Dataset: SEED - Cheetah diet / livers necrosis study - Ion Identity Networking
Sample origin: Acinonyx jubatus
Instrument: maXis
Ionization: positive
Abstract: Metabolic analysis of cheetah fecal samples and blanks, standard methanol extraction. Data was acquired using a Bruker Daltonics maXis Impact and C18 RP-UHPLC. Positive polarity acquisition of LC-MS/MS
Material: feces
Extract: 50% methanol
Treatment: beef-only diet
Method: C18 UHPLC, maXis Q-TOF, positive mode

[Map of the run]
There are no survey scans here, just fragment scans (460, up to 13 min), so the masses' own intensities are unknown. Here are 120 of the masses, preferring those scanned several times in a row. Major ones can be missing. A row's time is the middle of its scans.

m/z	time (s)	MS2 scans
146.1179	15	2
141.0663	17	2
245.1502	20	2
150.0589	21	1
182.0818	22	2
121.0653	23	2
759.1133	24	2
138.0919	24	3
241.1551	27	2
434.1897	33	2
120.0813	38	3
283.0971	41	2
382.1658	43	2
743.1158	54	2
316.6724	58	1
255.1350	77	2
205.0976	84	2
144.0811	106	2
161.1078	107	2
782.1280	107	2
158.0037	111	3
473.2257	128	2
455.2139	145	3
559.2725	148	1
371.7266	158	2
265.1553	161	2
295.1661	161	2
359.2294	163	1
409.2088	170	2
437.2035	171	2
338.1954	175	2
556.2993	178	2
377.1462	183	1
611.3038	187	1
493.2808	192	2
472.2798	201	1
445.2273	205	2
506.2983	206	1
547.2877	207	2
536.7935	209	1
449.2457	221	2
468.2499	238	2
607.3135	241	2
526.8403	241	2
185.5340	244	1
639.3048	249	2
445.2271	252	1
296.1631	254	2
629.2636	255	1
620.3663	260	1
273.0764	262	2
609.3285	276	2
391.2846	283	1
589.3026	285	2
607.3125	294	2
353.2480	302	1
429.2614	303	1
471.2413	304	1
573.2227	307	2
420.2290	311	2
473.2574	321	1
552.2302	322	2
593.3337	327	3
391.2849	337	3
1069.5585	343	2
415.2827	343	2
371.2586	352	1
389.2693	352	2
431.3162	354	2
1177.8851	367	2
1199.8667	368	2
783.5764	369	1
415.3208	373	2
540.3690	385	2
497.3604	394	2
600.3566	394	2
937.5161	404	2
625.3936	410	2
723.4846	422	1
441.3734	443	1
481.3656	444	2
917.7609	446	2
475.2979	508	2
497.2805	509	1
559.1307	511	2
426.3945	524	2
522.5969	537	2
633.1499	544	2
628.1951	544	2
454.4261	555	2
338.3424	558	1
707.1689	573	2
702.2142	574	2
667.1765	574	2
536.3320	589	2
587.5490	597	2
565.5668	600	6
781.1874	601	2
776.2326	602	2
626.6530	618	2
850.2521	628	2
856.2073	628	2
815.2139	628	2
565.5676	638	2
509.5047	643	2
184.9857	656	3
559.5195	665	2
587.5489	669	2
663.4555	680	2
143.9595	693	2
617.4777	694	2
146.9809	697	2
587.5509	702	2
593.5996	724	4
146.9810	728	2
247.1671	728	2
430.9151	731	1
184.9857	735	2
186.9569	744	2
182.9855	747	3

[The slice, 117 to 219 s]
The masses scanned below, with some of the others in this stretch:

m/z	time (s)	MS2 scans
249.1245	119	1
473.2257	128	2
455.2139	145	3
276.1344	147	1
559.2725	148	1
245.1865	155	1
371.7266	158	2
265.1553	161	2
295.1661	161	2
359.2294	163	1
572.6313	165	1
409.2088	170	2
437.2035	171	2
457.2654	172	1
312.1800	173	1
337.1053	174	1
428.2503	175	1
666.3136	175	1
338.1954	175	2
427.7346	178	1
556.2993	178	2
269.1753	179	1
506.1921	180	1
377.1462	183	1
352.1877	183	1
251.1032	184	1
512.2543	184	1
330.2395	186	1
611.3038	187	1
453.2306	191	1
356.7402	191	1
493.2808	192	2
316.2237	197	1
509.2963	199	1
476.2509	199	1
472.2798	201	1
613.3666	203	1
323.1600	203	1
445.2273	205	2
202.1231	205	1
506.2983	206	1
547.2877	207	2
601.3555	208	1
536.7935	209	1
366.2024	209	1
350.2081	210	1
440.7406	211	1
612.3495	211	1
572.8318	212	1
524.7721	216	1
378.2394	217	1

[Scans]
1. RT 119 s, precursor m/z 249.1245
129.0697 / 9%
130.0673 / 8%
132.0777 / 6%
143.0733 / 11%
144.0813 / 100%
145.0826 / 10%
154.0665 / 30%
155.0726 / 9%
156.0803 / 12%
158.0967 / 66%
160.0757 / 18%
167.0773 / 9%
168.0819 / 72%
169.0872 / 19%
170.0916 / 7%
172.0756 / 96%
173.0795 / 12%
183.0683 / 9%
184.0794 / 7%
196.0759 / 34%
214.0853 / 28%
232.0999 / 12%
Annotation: Ion C13H17N2O3+, likely [M+H]+ of C13H16N2O3; structure open. (p = 0.82).
Ranked candidates for C13H16N2O3 [M+H]+: 2-amino-3-[2-(2-hydroxyethyl)-1H-indol-3-yl]propanoic acid, NC(Cc1c(CCO)[nH]c2ccccc12)C(=O)O (0.26) | NC(CC12COCC1Nc1ccccc12)C(=O)O (0.06) | NC(CC12CCOC1Nc1ccccc12)C(=O)O (0.04) | NC(CC12OCCC1Nc1ccccc12)C(=O)O (0.04) | other (0.60)
Peaks: 129.0697 = C10H9+ | 143.0733 = C10H9N+• | 144.0813 = C10H10N+ | 154.0665 = C11H8N+ | 158.0967 = C11H12N+ loss of C2H5NO3 | 160.0757 = C10H10NO+ loss of C3H7NO2 | 168.0819 = C12H10N+ | 172.0756 = C11H10NO+ loss of C2H7NO2 | 196.0759 = C13H10NO+ loss of 2 H2O + NH3

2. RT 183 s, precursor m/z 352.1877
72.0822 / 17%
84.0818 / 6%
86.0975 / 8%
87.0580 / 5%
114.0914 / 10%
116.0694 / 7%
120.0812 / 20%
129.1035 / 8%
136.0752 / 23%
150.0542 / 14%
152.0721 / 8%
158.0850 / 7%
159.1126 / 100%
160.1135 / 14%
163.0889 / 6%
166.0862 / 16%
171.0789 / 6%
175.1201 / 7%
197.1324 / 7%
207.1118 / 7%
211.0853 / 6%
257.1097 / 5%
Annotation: Tentatively Val-Ser-Phe, CC(C)C(N)C(=O)NC(CO)C(=O)NC(Cc1ccccc1)C(=O)O or a related isomer (C17H25N3O5, [M+H]+). (p = 0.63). Likely class: Polypeptides. A better scan would help confirm this.
Peaks: 84.0818 = C5H10N+ | 86.0975 = C5H12N+ | 114.0914 = C6H12NO+ | 120.0812 = C8H10N+ | 129.1035 = C6H13N2O+ | 152.0721 = C8H10NO2+ | 159.1126 = C7H15N2O2+ | 166.0862 = C9H12NO2+ | 197.1324 = C15H17+

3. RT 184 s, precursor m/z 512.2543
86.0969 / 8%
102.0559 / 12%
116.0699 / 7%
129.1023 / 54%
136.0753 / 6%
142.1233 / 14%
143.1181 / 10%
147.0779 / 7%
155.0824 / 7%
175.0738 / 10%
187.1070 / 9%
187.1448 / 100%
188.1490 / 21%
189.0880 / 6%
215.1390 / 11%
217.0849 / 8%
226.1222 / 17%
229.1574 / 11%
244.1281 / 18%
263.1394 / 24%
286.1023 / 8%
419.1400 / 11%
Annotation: Small ions: 155.0824 C7H11N2O2+, 142.1233 C8H16NO+, 102.0559 C4H8NO2+, 86.0969 C5H12N+. Formula: undetermined. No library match.

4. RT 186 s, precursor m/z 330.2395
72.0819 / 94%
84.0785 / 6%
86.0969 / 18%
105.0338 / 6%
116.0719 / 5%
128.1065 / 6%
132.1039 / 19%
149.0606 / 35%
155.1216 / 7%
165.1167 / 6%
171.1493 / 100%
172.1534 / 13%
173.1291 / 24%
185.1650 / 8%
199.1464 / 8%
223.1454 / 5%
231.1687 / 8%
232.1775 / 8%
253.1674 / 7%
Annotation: Ion C16H32N3O4+, likely [M+H]+ of C16H31N3O4; structure open. A better scan would help confirm this. (p = 0.90).
Ranked candidates for C16H31N3O4 [M+H]+: Val-Val-Ile, CCC(C)C(NC(=O)C(NC(=O)C(N)C(C)C)C(C)C)C(=O)O (0.06) | Val-Val-Leu, CC(C)CC(NC(=O)C(NC(=O)C(N)C(C)C)C(C)C)C(=O)O (0.04) | other (0.90)
Peaks: 72.0819 = C4H10N+ | 86.0969 = C5H12N+ | 105.0338 = C7H5O+ | 116.0719 = C5H10NO2+ | 128.1065 = C7H14NO+ | 149.0606 = C9H9O2+ | 171.1493 = C9H19N2O+ | 173.1291 = C8H17N2O2+ | 185.1650 = C10H21N2O+

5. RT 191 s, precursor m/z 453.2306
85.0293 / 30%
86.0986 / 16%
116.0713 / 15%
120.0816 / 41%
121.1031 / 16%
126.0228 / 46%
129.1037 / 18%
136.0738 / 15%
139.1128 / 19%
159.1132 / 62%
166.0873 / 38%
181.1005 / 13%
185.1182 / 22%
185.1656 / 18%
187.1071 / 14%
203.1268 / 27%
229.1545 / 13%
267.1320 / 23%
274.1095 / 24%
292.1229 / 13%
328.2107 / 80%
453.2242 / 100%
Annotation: Small ions: 166.0873 C9H12NO2+, 139.1128 C9H15O+, 120.0816 C8H10N+, 116.0713 C5H10NO2+, 85.0293 C4H5O2+. Often a marker: 120.0816 (phenylalanine immonium); isomers are possible. Formula: undetermined. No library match.

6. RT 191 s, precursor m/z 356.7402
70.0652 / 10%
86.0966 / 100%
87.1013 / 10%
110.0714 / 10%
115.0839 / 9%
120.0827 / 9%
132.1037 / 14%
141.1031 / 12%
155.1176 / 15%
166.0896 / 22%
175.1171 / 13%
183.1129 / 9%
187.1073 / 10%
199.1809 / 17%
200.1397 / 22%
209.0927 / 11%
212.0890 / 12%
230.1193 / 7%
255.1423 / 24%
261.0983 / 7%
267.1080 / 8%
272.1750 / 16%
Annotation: Small ions: 141.1031 C7H13N2O+, 110.0714 C5H8N3+, 86.0966 C5H12N+, 70.0652 C4H8N+. Often a marker: 86.0966 (leucine or isoleucine immonium); isomers are possible. Formula: undetermined. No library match.

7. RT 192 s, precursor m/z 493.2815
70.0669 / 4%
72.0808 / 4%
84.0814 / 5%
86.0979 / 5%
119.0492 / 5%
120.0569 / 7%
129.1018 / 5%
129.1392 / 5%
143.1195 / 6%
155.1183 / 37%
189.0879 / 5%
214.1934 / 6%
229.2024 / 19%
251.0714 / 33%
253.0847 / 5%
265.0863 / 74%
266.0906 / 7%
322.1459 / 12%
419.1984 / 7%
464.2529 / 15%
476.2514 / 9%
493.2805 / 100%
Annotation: Ion C28H37N4O4+, likely [M+H]+ of C28H36N4O4; structure open. (p = 0.90).
Ranked candidates for C28H36N4O4 [M+H]+: O=C1C2c3cc(ccc3OC2c2ccc(O)cc2)C2CC(O)=NCCCN1CCCCNCCCN2 (0.27) | O=C1CC2NCCCNCCCCN(CCCN1)C(=O)C=Cc1ccc(O)c(c1)Oc1ccc2cc1 (0.15) | O=C1CC2NCCCNCCCCN(CCCN1)C(=O)C1c3c(cccc32)OC1c1ccc(O)cc1 (0.14) | other (0.44)
Peaks: 72.0808 = C4H10N+ | 84.0814 = C5H10N+ | 119.0492 = C8H7O+ | 120.0569 = C6H6N3+ | 129.1018 = C6H13N2O+ | 129.1392 = C7H17N2+ | 155.1183 = C8H15N2O+ | 189.0879 = C7H13N2O4+ | 229.2024 = C11H25N4O+ | 251.0714 = C16H11O3+ | 265.0863 = C17H13O3+ | 322.1459 = C20H20NO3+ | 419.1984 = C25H27N2O4+ loss of C3H10N2 | 493.2805 = precursor

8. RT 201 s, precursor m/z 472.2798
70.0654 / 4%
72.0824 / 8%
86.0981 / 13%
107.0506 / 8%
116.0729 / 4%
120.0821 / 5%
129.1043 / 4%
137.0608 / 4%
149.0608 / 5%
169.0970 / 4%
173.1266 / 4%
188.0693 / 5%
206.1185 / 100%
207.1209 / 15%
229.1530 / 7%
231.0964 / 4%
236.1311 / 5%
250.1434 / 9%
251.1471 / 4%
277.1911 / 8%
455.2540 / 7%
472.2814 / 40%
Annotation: Ion C26H38N3O5+, likely [M+H]+ of C26H37N3O5; structure open. A better scan would help confirm this. (p = 0.76).
Ranked candidates for C26H37N3O5 [M+H]+: COc1cc(CCC(=O)NCCCCNCCCNC(=O)CCc2ccc(O)cc2)ccc1O (in silico) (0.14) | other (0.86)
Peaks: 70.0654 = C4H8N+ | 120.0821 = C8H10N+ | 137.0608 = C8H9O2+ | 149.0608 = C9H9O2+ | 206.1185 = C12H16NO2+ | 277.1911 = C16H25N2O2+ | 455.2540 = C26H35N2O5+ loss of NH3 | 472.2814 = precursor

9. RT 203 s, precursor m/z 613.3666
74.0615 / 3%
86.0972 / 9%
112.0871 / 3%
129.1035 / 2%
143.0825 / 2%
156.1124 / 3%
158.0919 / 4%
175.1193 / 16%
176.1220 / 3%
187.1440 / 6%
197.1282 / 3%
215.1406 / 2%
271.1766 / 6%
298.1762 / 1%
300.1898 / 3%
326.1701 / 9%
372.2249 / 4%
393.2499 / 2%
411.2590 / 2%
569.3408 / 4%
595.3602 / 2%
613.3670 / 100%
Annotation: Ion C27H49N8O8+, likely [M+H]+ of C27H48N8O8; structure open. (p = 0.92). Likely class: Polypeptides.
Peaks: 86.0972 = C5H12N+ | 112.0871 = C5H10N3+ | 129.1035 = C6H13N2O+ | 143.0825 = C6H11N2O2+ | 175.1193 = C6H15N4O2+ | 187.1440 = C9H19N2O2+ | 215.1406 = C10H19N2O3+ | 271.1766 = C12H23N4O3+ | 300.1898 = C9H26N5O6+ | 372.2249 = C16H30N5O5+ | 569.3408 = C25H45N8O7+ loss of C2H4O | 595.3602 = C27H47N8O7+ loss of H2O | 613.3670 = precursor

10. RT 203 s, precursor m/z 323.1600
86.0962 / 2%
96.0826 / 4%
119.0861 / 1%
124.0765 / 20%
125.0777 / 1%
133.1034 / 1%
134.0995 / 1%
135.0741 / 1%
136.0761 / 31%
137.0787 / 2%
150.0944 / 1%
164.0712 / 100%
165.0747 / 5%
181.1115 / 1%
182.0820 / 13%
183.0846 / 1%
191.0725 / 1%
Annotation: Ion formula probably C16H23N2O5+. (p = 0.51).
Peaks: 124.0765 = C7H10NO+ | 136.0761 = C8H10NO+ | 164.0712 = C9H10NO2+ | 182.0820 = C9H12NO3+

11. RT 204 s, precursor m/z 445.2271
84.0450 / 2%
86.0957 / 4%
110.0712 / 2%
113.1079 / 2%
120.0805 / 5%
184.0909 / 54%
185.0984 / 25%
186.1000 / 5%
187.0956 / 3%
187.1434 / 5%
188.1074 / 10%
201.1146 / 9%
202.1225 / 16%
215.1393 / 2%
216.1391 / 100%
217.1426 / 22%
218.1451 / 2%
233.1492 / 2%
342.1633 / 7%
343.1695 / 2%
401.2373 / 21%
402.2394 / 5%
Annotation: Mass differences fit CO2 to 401.2373. Formula candidates: C23H33N4O3S+, score 0.21. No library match.

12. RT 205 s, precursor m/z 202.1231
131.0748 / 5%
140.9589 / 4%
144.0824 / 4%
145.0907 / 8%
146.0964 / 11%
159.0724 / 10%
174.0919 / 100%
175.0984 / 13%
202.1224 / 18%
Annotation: Ion formula probably C13H16NO+. This spectrum alone may not be enough to confirm it. (p = 0.84).
Ranked candidates for C13H15NO [M+H]+: 6-ethoxy-2,4-dimethylquinoline, CCOc1ccc2nc(C)cc(C)c2c1 (0.47) | other (0.53)
Peaks: 146.0964 = C10H12N+ loss of C3H4O | 174.0919 = C11H12NO+ loss of C2H4 | 202.1224 = precursor

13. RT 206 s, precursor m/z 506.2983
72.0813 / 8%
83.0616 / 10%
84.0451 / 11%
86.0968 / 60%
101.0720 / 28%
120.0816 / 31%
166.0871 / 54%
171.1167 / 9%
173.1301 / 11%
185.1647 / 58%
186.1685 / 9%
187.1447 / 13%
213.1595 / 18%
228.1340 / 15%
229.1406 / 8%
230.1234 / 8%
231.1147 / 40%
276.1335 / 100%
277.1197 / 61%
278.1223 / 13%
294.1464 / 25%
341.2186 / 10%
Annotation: Ion C25H40N5O6+, likely [M+H]+ of C25H39N5O6; structure open. (p = 0.95). Likely class: Polypeptides.
Ranked candidates for C25H39N5O6 [M+H]+: CCC(C)C(N)C(=O)NC(C(=O)NC(CCC(N)=O)C(=O)NC(Cc1ccccc1)C(=O)O)C(C)C (in silico) (0.20) | other (0.80)
Peaks: 72.0813 = C4H10N+ | 83.0616 = C4H7N2+ | 84.0451 = C4H6NO+ | 86.0968 = C5H12N+ | 101.0720 = C4H9N2O+ | 120.0816 = C8H10N+ | 166.0871 = C9H12NO2+ | 171.1167 = C13H15+ | 185.1647 = C10H21N2O+ | 187.1447 = C9H19N2O2+ | 231.1147 = C13H15N2O2+ | 277.1197 = C14H17N2O4+ | 294.1464 = C14H20N3O4+ | 341.2186 = C16H29N4O4+

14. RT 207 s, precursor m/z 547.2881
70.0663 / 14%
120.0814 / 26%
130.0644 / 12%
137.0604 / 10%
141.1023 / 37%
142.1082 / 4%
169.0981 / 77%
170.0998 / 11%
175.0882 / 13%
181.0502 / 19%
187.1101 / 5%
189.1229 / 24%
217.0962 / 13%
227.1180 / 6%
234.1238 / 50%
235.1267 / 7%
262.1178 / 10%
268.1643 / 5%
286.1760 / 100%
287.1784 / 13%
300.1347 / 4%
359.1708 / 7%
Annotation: Ion C26H39N6O7+, likely [M+H]+ of C26H38N6O7; structure open. (p = 0.98). Likely class: Polypeptides.
Ranked candidates for C26H38N6O7 [M+H]+: CC(NC(=O)C1CCCN1C(=O)C(Cc1ccccc1)NC(=O)C(N)CC(N)=O)C(=O)NC(C(=O)O)C(C)C (in silico) (0.23) | other (0.77)
Peaks: 70.0663 = C4H8N+ | 120.0814 = C8H10N+ | 137.0604 = C8H9O2+ | 141.1023 = C7H13N2O+ | 169.0981 = C8H13N2O2+ | 175.0882 = C10H11N2O+ | 181.0502 = C9H9O4+ | 227.1180 = C14H15N2O+ | 234.1238 = C12H16N3O2+ | 300.1347 = C16H18N3O3+

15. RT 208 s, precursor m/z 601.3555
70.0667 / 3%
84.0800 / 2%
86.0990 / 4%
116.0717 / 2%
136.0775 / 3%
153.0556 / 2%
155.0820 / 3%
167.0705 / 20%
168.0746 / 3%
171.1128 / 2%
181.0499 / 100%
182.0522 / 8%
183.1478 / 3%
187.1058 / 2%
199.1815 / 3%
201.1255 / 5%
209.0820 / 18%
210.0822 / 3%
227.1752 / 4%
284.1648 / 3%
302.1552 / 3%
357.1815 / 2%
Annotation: Ion formula probably C27H49N6O9+. A better scan would help confirm this. (p = 0.77).
Peaks: 167.0705 = C9H11O3+ | 181.0499 = C9H9O4+

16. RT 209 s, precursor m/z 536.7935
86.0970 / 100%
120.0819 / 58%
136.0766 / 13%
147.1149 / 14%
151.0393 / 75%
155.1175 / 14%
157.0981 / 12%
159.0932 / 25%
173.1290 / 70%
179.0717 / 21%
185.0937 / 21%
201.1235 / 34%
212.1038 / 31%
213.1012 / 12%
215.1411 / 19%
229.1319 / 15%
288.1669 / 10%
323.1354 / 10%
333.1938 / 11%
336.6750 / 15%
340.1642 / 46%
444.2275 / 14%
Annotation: Small ions: 157.0981 C7H13N2O2+, 136.0766 C8H10NO+, 120.0819 C8H10N+, 86.0970 C5H12N+. Often a marker: 120.0819 (phenylalanine immonium), 86.0970 (leucine or isoleucine immonium); isomers are possible. Formula: undetermined. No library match.

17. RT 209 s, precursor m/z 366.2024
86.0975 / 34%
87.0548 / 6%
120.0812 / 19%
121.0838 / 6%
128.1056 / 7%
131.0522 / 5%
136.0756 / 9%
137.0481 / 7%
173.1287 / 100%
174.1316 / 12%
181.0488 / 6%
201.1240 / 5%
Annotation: Tentatively Ser-Leu-Phe, CC(C)CC(NC(=O)C(N)CO)C(=O)NC(Cc1ccccc1)C(=O)O or a related isomer (C18H27N3O5, [M+H]+). (p = 0.53).
Ranked candidates for C18H27N3O5 [M+H]+: Ser-Leu-Phe, CC(C)CC(NC(=O)C(N)CO)C(=O)NC(Cc1ccccc1)C(=O)O (0.26) | Ser-Ile-Phe, CCC(C)C(NC(=O)C(N)CO)C(=O)NC(Cc1ccccc1)C(=O)O (0.07) | other (0.67)
Peaks: 86.0975 = C5H12N+ | 87.0548 = C3H7N2O+ | 120.0812 = C8H10N+ | 136.0756 = C8H10NO+ | 173.1287 = C8H17N2O2+ | 201.1240 = C9H17N2O3+

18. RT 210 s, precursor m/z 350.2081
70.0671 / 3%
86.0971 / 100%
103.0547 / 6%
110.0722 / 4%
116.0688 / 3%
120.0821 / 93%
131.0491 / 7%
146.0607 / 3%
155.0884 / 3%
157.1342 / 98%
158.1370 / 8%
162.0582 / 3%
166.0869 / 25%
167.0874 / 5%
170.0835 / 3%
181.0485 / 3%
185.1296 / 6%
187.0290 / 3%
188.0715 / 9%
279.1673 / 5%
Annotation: [M+H]+ of C18H27N3O4; probably Ile-Ala-Phe, CCC(C)C(N)C(=O)NC(C)C(=O)NC(Cc1ccccc1)C(=O)O or a near isomer. (p = 0.70). Likely class: Polypeptides.
Peaks: 86.0971 = C5H12N+ | 103.0547 = C8H7+ | 110.0722 = C5H8N3+ | 120.0821 = C8H10N+ | 131.0491 = C9H7O+ | 157.1342 = C8H17N2O+ | 166.0869 = C9H12NO2+ | 185.1296 = C9H17N2O2+ | 188.0715 = C11H10NO2+

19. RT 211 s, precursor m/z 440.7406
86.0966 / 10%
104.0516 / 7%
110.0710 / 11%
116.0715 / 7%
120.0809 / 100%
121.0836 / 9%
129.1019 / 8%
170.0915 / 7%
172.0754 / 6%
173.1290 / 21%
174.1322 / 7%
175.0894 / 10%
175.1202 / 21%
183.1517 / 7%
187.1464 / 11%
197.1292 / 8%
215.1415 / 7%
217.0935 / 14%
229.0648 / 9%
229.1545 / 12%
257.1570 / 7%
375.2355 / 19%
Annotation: Small ions: 120.0809 C8H10N+, 116.0715 C5H10NO2+, 110.0710 C5H8N3+, 86.0966 C5H12N+. Often a marker: 120.0809 (phenylalanine immonium); isomers are possible. Formula: undetermined. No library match.

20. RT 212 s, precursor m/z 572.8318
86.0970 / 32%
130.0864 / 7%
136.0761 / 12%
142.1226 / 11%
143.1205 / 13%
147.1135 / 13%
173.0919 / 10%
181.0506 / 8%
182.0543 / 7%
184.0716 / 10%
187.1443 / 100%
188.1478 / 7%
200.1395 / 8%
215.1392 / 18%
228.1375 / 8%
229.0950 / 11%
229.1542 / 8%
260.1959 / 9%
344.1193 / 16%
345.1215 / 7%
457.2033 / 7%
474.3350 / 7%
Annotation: Small ions: 147.1135 C6H15N2O2+, 136.0761 C8H10NO+, 86.0970 C5H12N+. Formula: undetermined. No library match.

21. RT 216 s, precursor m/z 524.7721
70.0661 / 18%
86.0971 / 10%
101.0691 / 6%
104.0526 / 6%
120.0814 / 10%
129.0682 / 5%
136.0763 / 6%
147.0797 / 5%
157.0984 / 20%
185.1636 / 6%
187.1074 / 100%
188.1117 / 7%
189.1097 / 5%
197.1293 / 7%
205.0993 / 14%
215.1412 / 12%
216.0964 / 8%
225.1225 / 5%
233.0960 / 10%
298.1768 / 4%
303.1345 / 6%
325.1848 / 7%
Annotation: Small ions: 136.0763 C8H10NO+, 120.0814 C8H10N+, 86.0971 C5H12N+, 70.0661 C4H8N+. Often a marker: 70.0661 (proline immonium); isomers are possible. Formula: undetermined. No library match.

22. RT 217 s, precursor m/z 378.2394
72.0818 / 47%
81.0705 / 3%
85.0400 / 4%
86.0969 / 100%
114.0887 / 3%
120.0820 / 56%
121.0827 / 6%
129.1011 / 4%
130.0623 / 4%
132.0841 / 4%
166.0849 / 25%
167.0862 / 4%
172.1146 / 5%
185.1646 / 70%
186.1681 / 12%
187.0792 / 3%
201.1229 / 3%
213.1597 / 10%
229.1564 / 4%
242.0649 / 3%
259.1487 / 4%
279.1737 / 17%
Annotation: Ion C20H32N3O4+, likely [M+H]+ of C20H31N3O4; structure open. (p = 0.99). Likely class: Polypeptides.
Ranked candidates for C20H31N3O4 [M+H]+: Val-Leu-Phe, CC(C)CC(NC(=O)C(N)C(C)C)C(=O)NC(Cc1ccccc1)C(=O)O (0.19) | Val-Ile-Phe, CCC(C)C(NC(=O)C(N)C(C)C)C(=O)NC(Cc1ccccc1)C(=O)O (0.08) | other (0.73)
Peaks: 72.0818 = C4H10N+ | 86.0969 = C5H12N+ | 120.0820 = C8H10N+ | 130.0623 = C4H8N3O2+ | 185.1646 = C10H21N2O+ | 213.1597 = C11H21N2O2+ | 229.1564 = C11H21N2O3+ | 279.1737 = C18H21N3+•

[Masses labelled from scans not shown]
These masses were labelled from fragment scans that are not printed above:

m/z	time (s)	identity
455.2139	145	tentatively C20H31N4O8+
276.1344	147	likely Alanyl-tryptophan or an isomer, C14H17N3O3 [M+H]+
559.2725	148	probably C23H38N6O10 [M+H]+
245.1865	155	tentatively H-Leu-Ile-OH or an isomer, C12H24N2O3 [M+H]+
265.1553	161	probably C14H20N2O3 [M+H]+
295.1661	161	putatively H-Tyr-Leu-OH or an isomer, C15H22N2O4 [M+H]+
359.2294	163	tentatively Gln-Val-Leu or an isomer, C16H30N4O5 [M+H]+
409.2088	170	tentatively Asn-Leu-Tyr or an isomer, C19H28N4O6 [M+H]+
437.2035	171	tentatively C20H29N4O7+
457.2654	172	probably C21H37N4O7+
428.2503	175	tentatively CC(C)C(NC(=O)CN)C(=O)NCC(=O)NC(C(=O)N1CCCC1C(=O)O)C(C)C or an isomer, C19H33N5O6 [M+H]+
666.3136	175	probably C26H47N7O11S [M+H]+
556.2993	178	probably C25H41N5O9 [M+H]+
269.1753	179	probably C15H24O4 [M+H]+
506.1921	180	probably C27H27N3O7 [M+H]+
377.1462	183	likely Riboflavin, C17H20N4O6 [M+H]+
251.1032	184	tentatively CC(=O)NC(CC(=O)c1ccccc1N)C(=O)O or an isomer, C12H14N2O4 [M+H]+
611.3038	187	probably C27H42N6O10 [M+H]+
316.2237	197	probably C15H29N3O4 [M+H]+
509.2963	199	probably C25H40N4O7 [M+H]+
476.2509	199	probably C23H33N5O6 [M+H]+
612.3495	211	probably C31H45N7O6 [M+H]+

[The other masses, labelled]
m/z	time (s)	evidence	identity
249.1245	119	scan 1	probably C13H16N2O3 [M+H]+
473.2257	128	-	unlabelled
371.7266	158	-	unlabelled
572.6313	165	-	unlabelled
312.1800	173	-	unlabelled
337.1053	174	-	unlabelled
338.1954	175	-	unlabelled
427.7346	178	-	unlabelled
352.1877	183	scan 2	tentatively Val-Ser-Phe or an isomer, C17H25N3O5 [M+H]+
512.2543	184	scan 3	unlabelled
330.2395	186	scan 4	probably C16H31N3O4 [M+H]+
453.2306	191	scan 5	unlabelled
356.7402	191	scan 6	unlabelled
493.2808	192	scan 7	probably C28H36N4O4 [M+H]+
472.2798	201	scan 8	probably C26H37N3O5 [M+H]+
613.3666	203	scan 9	probably C27H48N8O8 [M+H]+
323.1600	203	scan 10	tentatively C16H23N2O5+
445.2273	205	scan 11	unlabelled
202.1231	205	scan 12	tentatively C13H16NO+
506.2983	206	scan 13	probably C25H39N5O6 [M+H]+
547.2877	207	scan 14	probably C26H38N6O7 [M+H]+
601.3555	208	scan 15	tentatively C27H49N6O9+
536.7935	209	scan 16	unlabelled
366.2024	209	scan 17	tentatively Ser-Leu-Phe or an isomer, C18H27N3O5 [M+H]+
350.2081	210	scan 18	likely Ile-Ala-Phe or an isomer, C18H27N3O4 [M+H]+
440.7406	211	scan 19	unlabelled
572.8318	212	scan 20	unlabelled
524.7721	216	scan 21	unlabelled
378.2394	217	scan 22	probably C20H31N3O4 [M+H]+